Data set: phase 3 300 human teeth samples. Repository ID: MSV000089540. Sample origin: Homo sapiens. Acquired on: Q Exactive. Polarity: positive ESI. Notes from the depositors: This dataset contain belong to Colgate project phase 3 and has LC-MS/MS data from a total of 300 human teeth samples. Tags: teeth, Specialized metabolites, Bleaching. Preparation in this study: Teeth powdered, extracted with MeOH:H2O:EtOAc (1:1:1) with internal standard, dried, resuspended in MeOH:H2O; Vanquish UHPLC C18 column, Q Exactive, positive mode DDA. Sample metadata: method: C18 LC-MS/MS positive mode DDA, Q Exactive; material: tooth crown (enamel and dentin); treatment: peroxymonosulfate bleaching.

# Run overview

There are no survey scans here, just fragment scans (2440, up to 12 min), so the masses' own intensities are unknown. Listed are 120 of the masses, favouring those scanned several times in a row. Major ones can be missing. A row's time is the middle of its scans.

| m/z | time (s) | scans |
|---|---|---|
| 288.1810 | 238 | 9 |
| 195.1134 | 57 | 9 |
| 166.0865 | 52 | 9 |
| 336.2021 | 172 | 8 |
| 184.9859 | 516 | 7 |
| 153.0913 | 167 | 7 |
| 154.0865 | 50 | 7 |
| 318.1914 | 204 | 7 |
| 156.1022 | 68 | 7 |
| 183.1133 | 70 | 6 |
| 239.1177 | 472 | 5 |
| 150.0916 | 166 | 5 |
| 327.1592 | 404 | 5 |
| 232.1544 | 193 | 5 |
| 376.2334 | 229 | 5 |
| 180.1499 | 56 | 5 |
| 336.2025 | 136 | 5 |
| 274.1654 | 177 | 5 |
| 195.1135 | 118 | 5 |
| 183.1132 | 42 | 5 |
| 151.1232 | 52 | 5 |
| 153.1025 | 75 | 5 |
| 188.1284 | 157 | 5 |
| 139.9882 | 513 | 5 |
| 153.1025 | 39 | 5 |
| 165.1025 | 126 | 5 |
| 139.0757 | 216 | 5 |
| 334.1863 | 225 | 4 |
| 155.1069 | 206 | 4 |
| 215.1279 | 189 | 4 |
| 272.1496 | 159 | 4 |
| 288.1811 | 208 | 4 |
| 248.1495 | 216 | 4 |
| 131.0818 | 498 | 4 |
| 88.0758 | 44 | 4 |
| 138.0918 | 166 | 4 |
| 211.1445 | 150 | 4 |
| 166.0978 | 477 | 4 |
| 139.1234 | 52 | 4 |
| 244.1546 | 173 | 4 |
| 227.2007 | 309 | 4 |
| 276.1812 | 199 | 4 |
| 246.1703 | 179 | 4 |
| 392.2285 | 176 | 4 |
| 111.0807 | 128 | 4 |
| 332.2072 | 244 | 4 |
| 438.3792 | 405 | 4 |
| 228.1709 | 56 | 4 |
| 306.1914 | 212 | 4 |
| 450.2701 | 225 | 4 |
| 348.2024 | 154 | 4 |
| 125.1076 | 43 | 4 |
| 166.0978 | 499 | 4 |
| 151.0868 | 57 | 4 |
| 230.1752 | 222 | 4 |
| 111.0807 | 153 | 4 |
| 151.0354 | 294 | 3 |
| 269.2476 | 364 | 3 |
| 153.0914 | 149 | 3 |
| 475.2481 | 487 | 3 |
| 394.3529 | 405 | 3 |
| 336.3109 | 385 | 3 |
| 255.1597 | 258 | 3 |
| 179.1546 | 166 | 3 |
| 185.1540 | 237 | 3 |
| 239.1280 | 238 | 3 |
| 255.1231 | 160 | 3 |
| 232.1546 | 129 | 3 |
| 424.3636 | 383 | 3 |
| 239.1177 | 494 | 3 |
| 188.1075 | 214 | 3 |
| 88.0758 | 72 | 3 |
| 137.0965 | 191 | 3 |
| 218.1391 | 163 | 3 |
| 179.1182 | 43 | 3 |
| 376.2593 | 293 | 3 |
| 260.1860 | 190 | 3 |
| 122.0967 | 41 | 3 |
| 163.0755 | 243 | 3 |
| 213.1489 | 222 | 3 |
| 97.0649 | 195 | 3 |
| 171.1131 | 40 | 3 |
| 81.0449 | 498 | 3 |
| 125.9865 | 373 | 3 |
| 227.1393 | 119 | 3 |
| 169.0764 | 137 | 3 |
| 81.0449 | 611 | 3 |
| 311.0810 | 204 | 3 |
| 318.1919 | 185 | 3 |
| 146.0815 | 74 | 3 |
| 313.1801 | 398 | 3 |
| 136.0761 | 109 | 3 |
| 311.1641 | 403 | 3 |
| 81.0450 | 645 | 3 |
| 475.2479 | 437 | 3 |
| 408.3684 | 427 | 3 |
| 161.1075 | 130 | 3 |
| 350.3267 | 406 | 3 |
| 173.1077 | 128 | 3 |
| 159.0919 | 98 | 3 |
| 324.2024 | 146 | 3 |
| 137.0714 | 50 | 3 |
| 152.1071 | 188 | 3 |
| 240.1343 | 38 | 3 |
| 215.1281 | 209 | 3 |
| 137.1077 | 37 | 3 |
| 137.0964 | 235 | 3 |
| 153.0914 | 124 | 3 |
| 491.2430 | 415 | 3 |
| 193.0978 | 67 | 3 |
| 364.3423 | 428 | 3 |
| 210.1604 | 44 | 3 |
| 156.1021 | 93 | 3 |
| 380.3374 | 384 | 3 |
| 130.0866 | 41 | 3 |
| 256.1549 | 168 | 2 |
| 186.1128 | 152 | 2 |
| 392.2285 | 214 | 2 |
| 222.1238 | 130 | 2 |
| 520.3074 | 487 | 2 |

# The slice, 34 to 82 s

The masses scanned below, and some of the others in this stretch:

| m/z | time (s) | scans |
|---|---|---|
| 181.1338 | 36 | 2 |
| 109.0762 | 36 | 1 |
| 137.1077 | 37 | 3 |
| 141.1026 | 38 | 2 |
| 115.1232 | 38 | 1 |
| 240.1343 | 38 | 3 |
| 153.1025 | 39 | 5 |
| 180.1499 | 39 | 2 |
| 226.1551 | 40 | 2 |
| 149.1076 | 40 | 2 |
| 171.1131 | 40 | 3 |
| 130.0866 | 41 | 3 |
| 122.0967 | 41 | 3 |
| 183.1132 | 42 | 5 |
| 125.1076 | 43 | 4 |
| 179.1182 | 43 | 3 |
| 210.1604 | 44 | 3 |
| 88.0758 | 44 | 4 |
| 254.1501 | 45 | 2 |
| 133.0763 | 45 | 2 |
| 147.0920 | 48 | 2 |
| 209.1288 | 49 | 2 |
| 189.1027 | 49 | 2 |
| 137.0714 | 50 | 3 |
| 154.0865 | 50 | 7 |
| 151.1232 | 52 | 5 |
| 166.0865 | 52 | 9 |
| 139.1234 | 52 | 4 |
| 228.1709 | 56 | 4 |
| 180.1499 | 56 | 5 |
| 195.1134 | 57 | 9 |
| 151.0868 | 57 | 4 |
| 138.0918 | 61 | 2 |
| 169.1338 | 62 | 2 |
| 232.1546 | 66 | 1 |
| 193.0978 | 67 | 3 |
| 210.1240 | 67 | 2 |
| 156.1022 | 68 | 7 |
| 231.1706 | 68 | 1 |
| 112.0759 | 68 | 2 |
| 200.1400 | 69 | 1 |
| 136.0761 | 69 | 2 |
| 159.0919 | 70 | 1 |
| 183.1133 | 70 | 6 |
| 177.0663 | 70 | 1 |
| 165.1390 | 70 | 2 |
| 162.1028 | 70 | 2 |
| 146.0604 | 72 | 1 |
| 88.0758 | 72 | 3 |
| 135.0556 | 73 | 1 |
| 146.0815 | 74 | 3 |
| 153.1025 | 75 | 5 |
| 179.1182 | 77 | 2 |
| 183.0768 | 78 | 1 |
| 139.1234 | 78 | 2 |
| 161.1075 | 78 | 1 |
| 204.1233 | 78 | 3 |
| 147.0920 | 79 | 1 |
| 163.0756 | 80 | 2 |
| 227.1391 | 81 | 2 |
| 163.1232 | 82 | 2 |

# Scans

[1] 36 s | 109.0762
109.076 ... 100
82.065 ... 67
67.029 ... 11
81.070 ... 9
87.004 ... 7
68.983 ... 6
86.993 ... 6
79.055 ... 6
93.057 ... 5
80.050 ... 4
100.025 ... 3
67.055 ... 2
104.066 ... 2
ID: Ion C6H9N2+, likely [M+H]+ of C6H8N2; structure open.
Chance of each structure for C6H8N2 [M+H]+: 12% Adiponitrile, N#CCCCCC#N | 88% other
Fragment ions: m/z 67.029 C3H3N2+ (loss of C3H6) | m/z 80.050 C5H6N+ (loss of CH3N) | m/z 82.065 C5H8N+ (loss of HCN) | m/z 109.076 C6H9N2+ precursor

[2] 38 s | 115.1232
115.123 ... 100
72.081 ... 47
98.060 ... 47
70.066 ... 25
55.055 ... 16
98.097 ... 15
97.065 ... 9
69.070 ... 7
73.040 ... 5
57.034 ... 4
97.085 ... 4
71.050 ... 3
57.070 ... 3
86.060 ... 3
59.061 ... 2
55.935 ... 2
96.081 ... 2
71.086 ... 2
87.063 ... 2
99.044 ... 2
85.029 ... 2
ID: Composition C6H15N2+; not identified further.
Fragment ions: m/z 55.055 C4H7+ (loss of C2H8N2) | m/z 57.070 C4H9+ (loss of C2H6N2) | m/z 59.061 C2H7N2+ (loss of C4H8) | m/z 69.070 C5H9+ (loss of CH6N2) | m/z 70.066 C4H8N+ (loss of C2H7N) | m/z 72.081 C4H10N+ (loss of C2H5N) | m/z 98.097 C6H12N+ (loss of NH3) | m/z 115.123 C6H15N2+ precursor

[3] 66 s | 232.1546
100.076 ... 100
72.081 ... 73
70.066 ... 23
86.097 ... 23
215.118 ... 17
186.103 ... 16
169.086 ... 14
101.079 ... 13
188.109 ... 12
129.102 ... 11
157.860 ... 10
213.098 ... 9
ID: Formula candidates: C11H22NO4+, score 0.70. Under C11H22NO4+: fragments: 169.086 C9H13O3+, 100.076 C5H10NO+, 86.097 C5H12N+, 72.081 C4H10N+, 70.066 C4H8N+. Mass differences fit C6H10O4 to 86.097.

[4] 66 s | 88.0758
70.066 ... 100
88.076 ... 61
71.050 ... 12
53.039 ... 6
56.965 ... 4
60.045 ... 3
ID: Ion C4H10NO+, likely [M+H]+ of C4H9NO; structure open. A better scan would help confirm this.
Chance of each structure for C4H9NO [M+H]+: 12% 3-iminobutan-2-ol, CC(=N)C(C)O | 7% 4-iminobutan-2-ol, CC(O)CC=N | 5% 4-iminobutan-1-ol, N=CCCCO | 76% other
Fragment ions: m/z 53.039 C4H5+ (loss of H2O + NH3) | m/z 70.066 C4H8N+ (loss of H2O) | m/z 71.050 C4H7O+ (loss of NH3) | m/z 88.076 C4H10NO+ precursor

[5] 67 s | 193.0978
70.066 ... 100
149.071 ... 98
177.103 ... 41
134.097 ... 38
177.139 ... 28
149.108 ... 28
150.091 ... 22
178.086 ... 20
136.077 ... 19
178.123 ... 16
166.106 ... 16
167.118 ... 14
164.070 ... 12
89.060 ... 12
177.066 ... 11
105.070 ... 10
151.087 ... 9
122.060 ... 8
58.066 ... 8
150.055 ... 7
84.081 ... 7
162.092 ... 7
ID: Best ion formula, uncertain: C10H13N2O2+. A better scan would help confirm this.
Chance of each structure: 9% O=C1C2CCCN2C(=O)C2=CCCN12 as [M+H]+ (in silico) | 3% Pelopurin A, O=C1C2CCCN2C(=O)C2(O)CCCN12 as [M+H-H2O]+ | 88% other
Fragment ions: m/z 58.066 C3H8N+ | m/z 70.066 C4H8N+ | m/z 84.081 C5H10N+ | m/z 105.070 C8H9+ (loss of C2H4N2O2) | m/z 122.060 C7H8NO+ (loss of C3H5NO) | m/z 134.097 C9H12N+ (loss of CHNO2) | m/z 136.077 C8H10NO+ (loss of C2H3NO) | m/z 149.071 C8H9N2O+ (loss of C2H4O) | m/z 149.108 C9H13N2+ (loss of CO2) | m/z 150.055 C8H8NO2+ (loss of C2H5N) | m/z 150.091 C9H12NO+ (loss of HNCO) | m/z 151.087 C8H11N2O+ (loss of C2H2O) | m/z 164.070 C9H10NO2+ (loss of CH3N) | m/z 177.066 C9H9N2O2+ (loss of CH4)

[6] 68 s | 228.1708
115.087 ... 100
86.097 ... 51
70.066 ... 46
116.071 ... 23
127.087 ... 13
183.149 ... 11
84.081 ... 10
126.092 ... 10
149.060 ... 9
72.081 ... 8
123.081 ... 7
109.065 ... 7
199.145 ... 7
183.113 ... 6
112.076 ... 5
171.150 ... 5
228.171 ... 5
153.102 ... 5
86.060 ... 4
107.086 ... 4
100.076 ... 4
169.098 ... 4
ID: Composition C11H22N3O2+; not identified further.
Fragment ions: m/z 70.066 C4H8N+ | m/z 72.081 C4H10N+ | m/z 84.081 C5H10N+ | m/z 86.060 C4H8NO+ | m/z 86.097 C5H12N+ | m/z 100.076 C5H10NO+ | m/z 107.086 C8H11+ | m/z 109.065 C7H9O+ | m/z 112.076 C6H10NO+ | m/z 115.087 C5H11N2O+ | m/z 116.071 C5H10NO2+ | m/z 126.092 C7H12NO+ | m/z 127.087 C6H11N2O+ | m/z 153.102 C8H13N2O+ (loss of C3H9NO) | m/z 171.150 C9H19N2O+ (loss of C2H3NO) | m/z 183.113 C9H15N2O2+ (loss of C2H7N) | m/z 183.149 C10H19N2O+ (loss of CH3NO) | m/z 199.145 C10H19N2O2+ (loss of CH3N) | m/z 228.171 C11H22N3O2+ precursor

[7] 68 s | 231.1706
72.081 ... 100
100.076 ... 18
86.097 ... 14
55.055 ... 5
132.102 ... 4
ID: Ion C11H23N2O3+, likely [M+H]+ of C11H22N2O3; structure open. Class: Carboxylic acids and derivatives.
Chance of each structure for C11H22N2O3 [M+H]+: 15% Valylleucine, CC(C)CC(NC(=O)C(N)C(C)C)C(=O)O | 9% ValylIsoleucine, CCC(C)C(NC(=O)C(N)C(C)C)C(=O)O | 76% other
Fragment ions: m/z 55.055 C4H7+ | m/z 72.081 C4H10N+ | m/z 86.097 C5H12N+ | m/z 100.076 C5H10NO+

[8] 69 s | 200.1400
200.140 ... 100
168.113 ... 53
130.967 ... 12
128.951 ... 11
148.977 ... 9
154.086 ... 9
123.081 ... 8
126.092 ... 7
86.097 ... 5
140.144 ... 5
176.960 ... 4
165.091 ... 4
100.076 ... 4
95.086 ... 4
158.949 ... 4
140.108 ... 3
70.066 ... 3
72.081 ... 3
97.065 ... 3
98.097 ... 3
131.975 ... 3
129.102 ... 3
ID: Formula candidates: C9H18N3O2+, score 0.10. Mass differences fit CH4O to 168.113. Fragments with one fitting formula: 168.113 C8H14N3O+, 154.086 C8H12NO2+, 140.108 C8H14NO+, 126.092 C7H12NO+, 100.076 C5H10NO+, 97.065 C6H9O+, 95.086 C7H11+, 86.097 C5H12N+, 72.081 C4H10N+, 70.066 C4H8N+.

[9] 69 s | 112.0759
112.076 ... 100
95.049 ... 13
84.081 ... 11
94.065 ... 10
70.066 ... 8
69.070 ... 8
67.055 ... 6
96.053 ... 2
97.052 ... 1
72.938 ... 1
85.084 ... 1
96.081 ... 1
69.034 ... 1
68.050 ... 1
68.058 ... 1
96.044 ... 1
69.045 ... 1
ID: Composition C6H10NO+; not identified further.
Fragment ions: m/z 67.055 C5H7+ (loss of CH3NO) | m/z 68.050 C4H6N+ (loss of C2H4O) | m/z 69.034 C4H5O+ (loss of C2H5N) | m/z 69.070 C5H9+ (loss of HNCO) | m/z 70.066 C4H8N+ (loss of C2H2O) | m/z 84.081 C5H10N+ (loss of CO) | m/z 94.065 C6H8N+ (loss of H2O) | m/z 95.049 C6H7O+ (loss of NH3) | m/z 96.044 C5H6NO+ (loss of CH4) | m/z 112.076 C6H10NO+ precursor

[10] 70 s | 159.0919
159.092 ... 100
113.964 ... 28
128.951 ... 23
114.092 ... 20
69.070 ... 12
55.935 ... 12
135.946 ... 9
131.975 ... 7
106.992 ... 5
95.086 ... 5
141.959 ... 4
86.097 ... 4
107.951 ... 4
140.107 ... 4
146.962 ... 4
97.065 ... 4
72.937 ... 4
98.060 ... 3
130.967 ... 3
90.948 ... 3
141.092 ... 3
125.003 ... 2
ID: Best ion formula, uncertain: C10H11N2+. A better scan would help confirm this.

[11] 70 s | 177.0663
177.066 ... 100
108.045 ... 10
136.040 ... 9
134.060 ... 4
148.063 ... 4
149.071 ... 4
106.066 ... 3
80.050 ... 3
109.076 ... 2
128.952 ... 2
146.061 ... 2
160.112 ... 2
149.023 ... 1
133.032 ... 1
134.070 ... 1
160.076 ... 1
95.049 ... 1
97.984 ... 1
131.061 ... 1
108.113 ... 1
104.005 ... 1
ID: Composition C9H9N2O2+; not identified further.
Fragment ions: m/z 80.050 C5H6N+ (loss of C4H3NO2) | m/z 95.049 C6H7O+ (loss of C3H2N2O) | m/z 106.066 C7H8N+ (loss of C2HNO2) | m/z 108.045 C6H6NO+ (loss of C3H3NO) | m/z 131.061 C8H7N2+ (loss of CH2O2) | m/z 134.060 C8H8NO+ (loss of HNCO) | m/z 136.040 C7H6NO2+ (loss of C2H3N) | m/z 148.063 C8H8N2O+• | m/z 149.071 C8H9N2O+ (loss of CO) | m/z 177.066 C9H9N2O2+ precursor

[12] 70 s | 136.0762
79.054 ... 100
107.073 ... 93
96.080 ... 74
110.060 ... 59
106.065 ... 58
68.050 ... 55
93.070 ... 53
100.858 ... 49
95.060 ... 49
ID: Composition C8H10NO+; not identified further.
Fragment ions: m/z 68.050 C4H6N+ (loss of C4H4O) | m/z 79.054 C6H7+ (loss of C2H3NO) | m/z 93.070 C7H9+ (loss of HNCO) | m/z 106.065 C7H8N+ (loss of CH2O) | m/z 107.073 C7H9N+• | m/z 110.060 C6H8NO+ (loss of C2H2)

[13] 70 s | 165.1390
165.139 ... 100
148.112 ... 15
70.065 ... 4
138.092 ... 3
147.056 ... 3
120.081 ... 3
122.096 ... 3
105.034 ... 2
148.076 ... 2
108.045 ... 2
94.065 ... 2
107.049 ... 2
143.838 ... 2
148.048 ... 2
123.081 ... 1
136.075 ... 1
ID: Composition C10H17N2+; not identified further.
Fragment ions: m/z 70.065 C4H8N+ (loss of C6H9N) | m/z 94.065 C6H8N+ (loss of C4H9N) | m/z 120.081 C8H10N+ (loss of C2H7N) | m/z 122.096 C8H12N+ (loss of C2H5N) | m/z 148.112 C10H14N+ (loss of NH3) | m/z 165.139 C10H17N2+ precursor

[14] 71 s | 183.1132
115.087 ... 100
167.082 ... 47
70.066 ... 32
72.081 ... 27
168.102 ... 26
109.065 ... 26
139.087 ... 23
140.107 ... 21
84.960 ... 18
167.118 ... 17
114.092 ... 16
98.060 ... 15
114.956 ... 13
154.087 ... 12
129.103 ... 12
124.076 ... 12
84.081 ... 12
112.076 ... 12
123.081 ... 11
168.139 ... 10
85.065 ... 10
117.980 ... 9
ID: Best ion formula, uncertain: C9H15N2O2+.
Fragment ions: m/z 70.066 C4H8N+ | m/z 72.081 C4H10N+ | m/z 84.081 C5H10N+ (loss of C4H5NO2) | m/z 85.065 C5H9O+ (loss of C4H6N2O) | m/z 98.060 C5H8NO+ (loss of C4H7NO) | m/z 109.065 C7H9O+ (loss of C2H6N2O) | m/z 112.076 C6H10NO+ (loss of C3H5NO) | m/z 114.092 C6H12NO+ (loss of C3H3NO) | m/z 115.087 C5H11N2O+ (loss of C4H4O) | m/z 124.076 C7H10NO+ (loss of C2H5NO) | m/z 129.103 C6H13N2O+ (loss of C3H2O) | m/z 139.087 C7H11N2O+ (loss of C2H4O) | m/z 140.107 C8H14NO+ (loss of HNCO) | m/z 154.087 C8H12NO2+ (loss of CH3N) | m/z 167.082 C8H11N2O2+ (loss of CH4)

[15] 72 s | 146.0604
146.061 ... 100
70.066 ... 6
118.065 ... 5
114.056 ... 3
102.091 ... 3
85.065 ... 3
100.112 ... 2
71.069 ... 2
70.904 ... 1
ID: Composition C9H8NO+; not identified further. A better scan would help confirm this.

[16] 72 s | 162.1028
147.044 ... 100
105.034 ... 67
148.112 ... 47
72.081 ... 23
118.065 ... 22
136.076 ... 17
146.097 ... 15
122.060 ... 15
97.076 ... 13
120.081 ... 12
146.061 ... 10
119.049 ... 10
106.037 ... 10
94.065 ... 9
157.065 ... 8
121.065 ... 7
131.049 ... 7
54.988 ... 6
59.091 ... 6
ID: Composition C9H12N3+; not identified further. A better scan would help confirm this. Some main peaks are unassigned, so the spectrum may be mixed.

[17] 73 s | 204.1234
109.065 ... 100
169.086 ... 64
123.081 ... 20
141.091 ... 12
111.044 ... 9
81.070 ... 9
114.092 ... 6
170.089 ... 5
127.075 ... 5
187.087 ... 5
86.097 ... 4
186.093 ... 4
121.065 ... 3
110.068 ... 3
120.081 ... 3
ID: Ion C9H18NO4+, likely [M+NH4]+ of C9H14O4; structure open. Class: Lactones.
Chance of each structure for C9H14O4 [M+NH4]+: 6% 3-(2,2-dimethyl-5-oxooxolan-3-yl)propanoic acid, CC1(C)OC(=O)CC1CCC(=O)O | 4% 3-hydroxy-5,5-dimethyl-3-(2-oxopropyl)oxolan-2-one, CC(=O)CC1(O)CC(C)(C)OC1=O | 90% other
Fragment ions: m/z 81.070 C6H9+ | m/z 109.065 C7H9O+ | m/z 111.044 C6H7O2+ | m/z 127.075 C7H11O2+ (loss of C2H7NO2) | m/z 141.091 C8H13O2+ (loss of CH5NO2) | m/z 169.086 C9H13O3+ (loss of H2O + NH3)

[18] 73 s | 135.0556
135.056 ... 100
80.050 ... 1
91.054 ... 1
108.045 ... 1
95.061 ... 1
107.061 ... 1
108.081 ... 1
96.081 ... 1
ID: Composition C7H7N2O+; not identified further.
Fragment ions: m/z 80.050 C5H6N+ (loss of C2HNO) | m/z 107.061 C6H7N2+ (loss of CO) | m/z 108.045 C6H6NO+ (loss of HCN) | m/z 135.056 C7H7N2O+ precursor

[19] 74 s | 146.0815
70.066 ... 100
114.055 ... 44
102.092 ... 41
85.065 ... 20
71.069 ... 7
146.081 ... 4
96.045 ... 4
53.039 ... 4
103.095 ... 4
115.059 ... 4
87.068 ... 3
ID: Composition C6H12NO3+; not identified further.
Fragment ions: m/z 53.039 C4H5+ (loss of C2H7NO3) | m/z 70.066 C4H8N+ (loss of C2H4O3) | m/z 85.065 C5H9O+ (loss of CH3NO2) | m/z 96.045 C5H6NO+ | m/z 102.092 C5H12NO+ (loss of CO2) | m/z 114.055 C5H8NO2+ (loss of CH4O) | m/z 146.081 C6H12NO3+ precursor

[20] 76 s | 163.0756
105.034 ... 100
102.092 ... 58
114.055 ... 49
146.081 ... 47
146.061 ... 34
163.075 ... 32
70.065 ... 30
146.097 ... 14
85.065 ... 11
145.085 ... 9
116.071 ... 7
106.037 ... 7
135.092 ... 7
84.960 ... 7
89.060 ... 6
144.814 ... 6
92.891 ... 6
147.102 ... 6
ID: Fragments with one fitting formula: 102.092 C5H12NO+, 85.065 C5H9O+, 70.065 C4H8N+.

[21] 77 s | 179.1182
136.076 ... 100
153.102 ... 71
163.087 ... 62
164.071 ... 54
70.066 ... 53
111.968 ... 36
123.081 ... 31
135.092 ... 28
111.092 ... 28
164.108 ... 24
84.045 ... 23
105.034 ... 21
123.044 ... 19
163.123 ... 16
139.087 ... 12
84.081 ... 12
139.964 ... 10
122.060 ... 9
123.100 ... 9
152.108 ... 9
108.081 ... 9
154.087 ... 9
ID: Best ion formula, uncertain: C10H15N2O+.
Fragment ions: m/z 70.066 C4H8N+ | m/z 84.045 C4H6NO+ (loss of C6H9N) | m/z 84.081 C5H10N+ (loss of C5H5NO) | m/z 105.034 C7H5O+ (loss of C3H10N2) | m/z 108.081 C7H10N+ (loss of C3H5NO) | m/z 111.092 C6H11N2+ (loss of C4H4O) | m/z 122.060 C7H8NO+ (loss of C3H7N) | m/z 135.092 C8H11N2+ (loss of C2H4O) | m/z 136.076 C8H10NO+ (loss of C2H5N) | m/z 139.087 C7H11N2O+ (loss of C3H4) | m/z 152.108 C9H14NO+ (loss of HCN) | m/z 153.102 C8H13N2O+ (loss of C2H2) | m/z 163.087 C9H11N2O+ (loss of CH4)

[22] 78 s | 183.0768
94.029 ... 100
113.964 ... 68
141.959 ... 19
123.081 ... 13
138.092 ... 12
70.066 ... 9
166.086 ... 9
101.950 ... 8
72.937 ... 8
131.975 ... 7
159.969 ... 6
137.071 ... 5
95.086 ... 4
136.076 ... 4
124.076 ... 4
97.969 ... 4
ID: Ion C8H11N2O3+, likely [M+H]+ of C8H10N2O3; structure open.

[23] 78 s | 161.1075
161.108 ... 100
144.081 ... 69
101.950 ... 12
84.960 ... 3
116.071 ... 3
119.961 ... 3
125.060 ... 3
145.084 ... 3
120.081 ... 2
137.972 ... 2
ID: Ion C10H13N2+, likely [M+H]+ of C10H12N2; structure open.
Chance of each structure for C10H12N2 [M+H]+: 14% Tryptamine, NCCc1c[nH]c2ccccc12 | 5% (2-methyl-3H-indol-5-yl)methanamine, CC1=Nc2ccc(CN)cc2C1 | 81% other
Fragment ions: m/z 144.081 C10H10N+ (loss of NH3) | m/z 161.108 C10H13N2+ precursor

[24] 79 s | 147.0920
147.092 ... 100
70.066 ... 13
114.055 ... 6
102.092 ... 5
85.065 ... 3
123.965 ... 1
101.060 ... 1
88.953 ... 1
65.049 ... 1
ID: Best ion formula, uncertain: C9H11N2+. A better scan would help confirm this.

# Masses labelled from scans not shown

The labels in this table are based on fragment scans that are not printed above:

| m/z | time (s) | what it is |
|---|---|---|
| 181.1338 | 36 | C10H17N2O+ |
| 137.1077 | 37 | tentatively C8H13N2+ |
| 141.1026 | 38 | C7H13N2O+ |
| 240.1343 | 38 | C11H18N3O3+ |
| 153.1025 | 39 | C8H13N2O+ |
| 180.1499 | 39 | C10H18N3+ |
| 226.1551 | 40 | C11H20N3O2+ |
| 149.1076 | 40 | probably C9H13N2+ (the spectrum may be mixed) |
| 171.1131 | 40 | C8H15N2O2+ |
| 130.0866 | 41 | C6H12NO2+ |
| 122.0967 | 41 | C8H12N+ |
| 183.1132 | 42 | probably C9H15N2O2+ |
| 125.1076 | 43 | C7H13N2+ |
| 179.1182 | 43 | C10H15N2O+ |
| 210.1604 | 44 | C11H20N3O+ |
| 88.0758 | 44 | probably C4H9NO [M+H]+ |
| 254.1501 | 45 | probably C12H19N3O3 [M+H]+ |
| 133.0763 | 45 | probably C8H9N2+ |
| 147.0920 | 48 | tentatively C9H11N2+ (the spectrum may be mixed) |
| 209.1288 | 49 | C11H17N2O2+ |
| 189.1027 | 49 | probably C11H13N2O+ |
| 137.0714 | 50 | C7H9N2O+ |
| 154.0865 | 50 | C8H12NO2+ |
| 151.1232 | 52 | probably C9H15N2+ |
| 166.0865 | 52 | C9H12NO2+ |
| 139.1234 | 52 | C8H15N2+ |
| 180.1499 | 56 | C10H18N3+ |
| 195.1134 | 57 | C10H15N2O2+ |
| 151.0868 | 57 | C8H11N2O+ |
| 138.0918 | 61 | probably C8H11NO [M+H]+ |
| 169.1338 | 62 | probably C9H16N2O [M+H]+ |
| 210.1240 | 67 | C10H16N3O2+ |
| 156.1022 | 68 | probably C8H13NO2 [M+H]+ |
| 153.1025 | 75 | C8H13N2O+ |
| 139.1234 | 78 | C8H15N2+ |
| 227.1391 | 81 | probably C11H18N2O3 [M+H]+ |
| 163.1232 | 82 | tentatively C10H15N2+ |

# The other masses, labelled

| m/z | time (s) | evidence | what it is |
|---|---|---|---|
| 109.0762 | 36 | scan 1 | probably C6H8N2 [M+H]+ |
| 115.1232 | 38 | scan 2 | C6H15N2+ |
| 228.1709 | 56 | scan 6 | C11H22N3O2+ |
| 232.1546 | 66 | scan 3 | unknown |
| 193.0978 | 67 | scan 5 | tentatively C10H13N2O2+ |
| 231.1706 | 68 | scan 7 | probably C11H22N2O3 [M+H]+ |
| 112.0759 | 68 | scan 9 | C6H10NO+ |
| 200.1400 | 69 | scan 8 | unknown |
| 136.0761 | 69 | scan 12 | C8H10NO+ |
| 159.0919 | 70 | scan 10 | tentatively C10H11N2+ |
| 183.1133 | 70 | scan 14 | tentatively C9H15N2O2+ |
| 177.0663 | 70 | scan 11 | C9H9N2O2+ |
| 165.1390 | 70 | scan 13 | C10H17N2+ |
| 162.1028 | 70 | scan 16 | probably C9H12N3+ (the spectrum may be mixed) |
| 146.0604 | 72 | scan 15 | probably C9H8NO+ |
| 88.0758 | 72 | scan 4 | probably C4H9NO [M+H]+ |
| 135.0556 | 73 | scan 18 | C7H7N2O+ |
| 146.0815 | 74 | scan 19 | C6H12NO3+ |
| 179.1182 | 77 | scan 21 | tentatively C10H15N2O+ |
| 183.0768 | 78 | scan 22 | probably C8H10N2O3 [M+H]+ |
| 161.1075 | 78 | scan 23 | probably C10H12N2 [M+H]+ |
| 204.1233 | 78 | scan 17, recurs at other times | probably C9H14O4 [M+NH4]+ (perhaps background, or a peak's tail) |
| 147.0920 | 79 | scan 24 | tentatively C9H11N2+ |
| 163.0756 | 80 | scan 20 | unknown |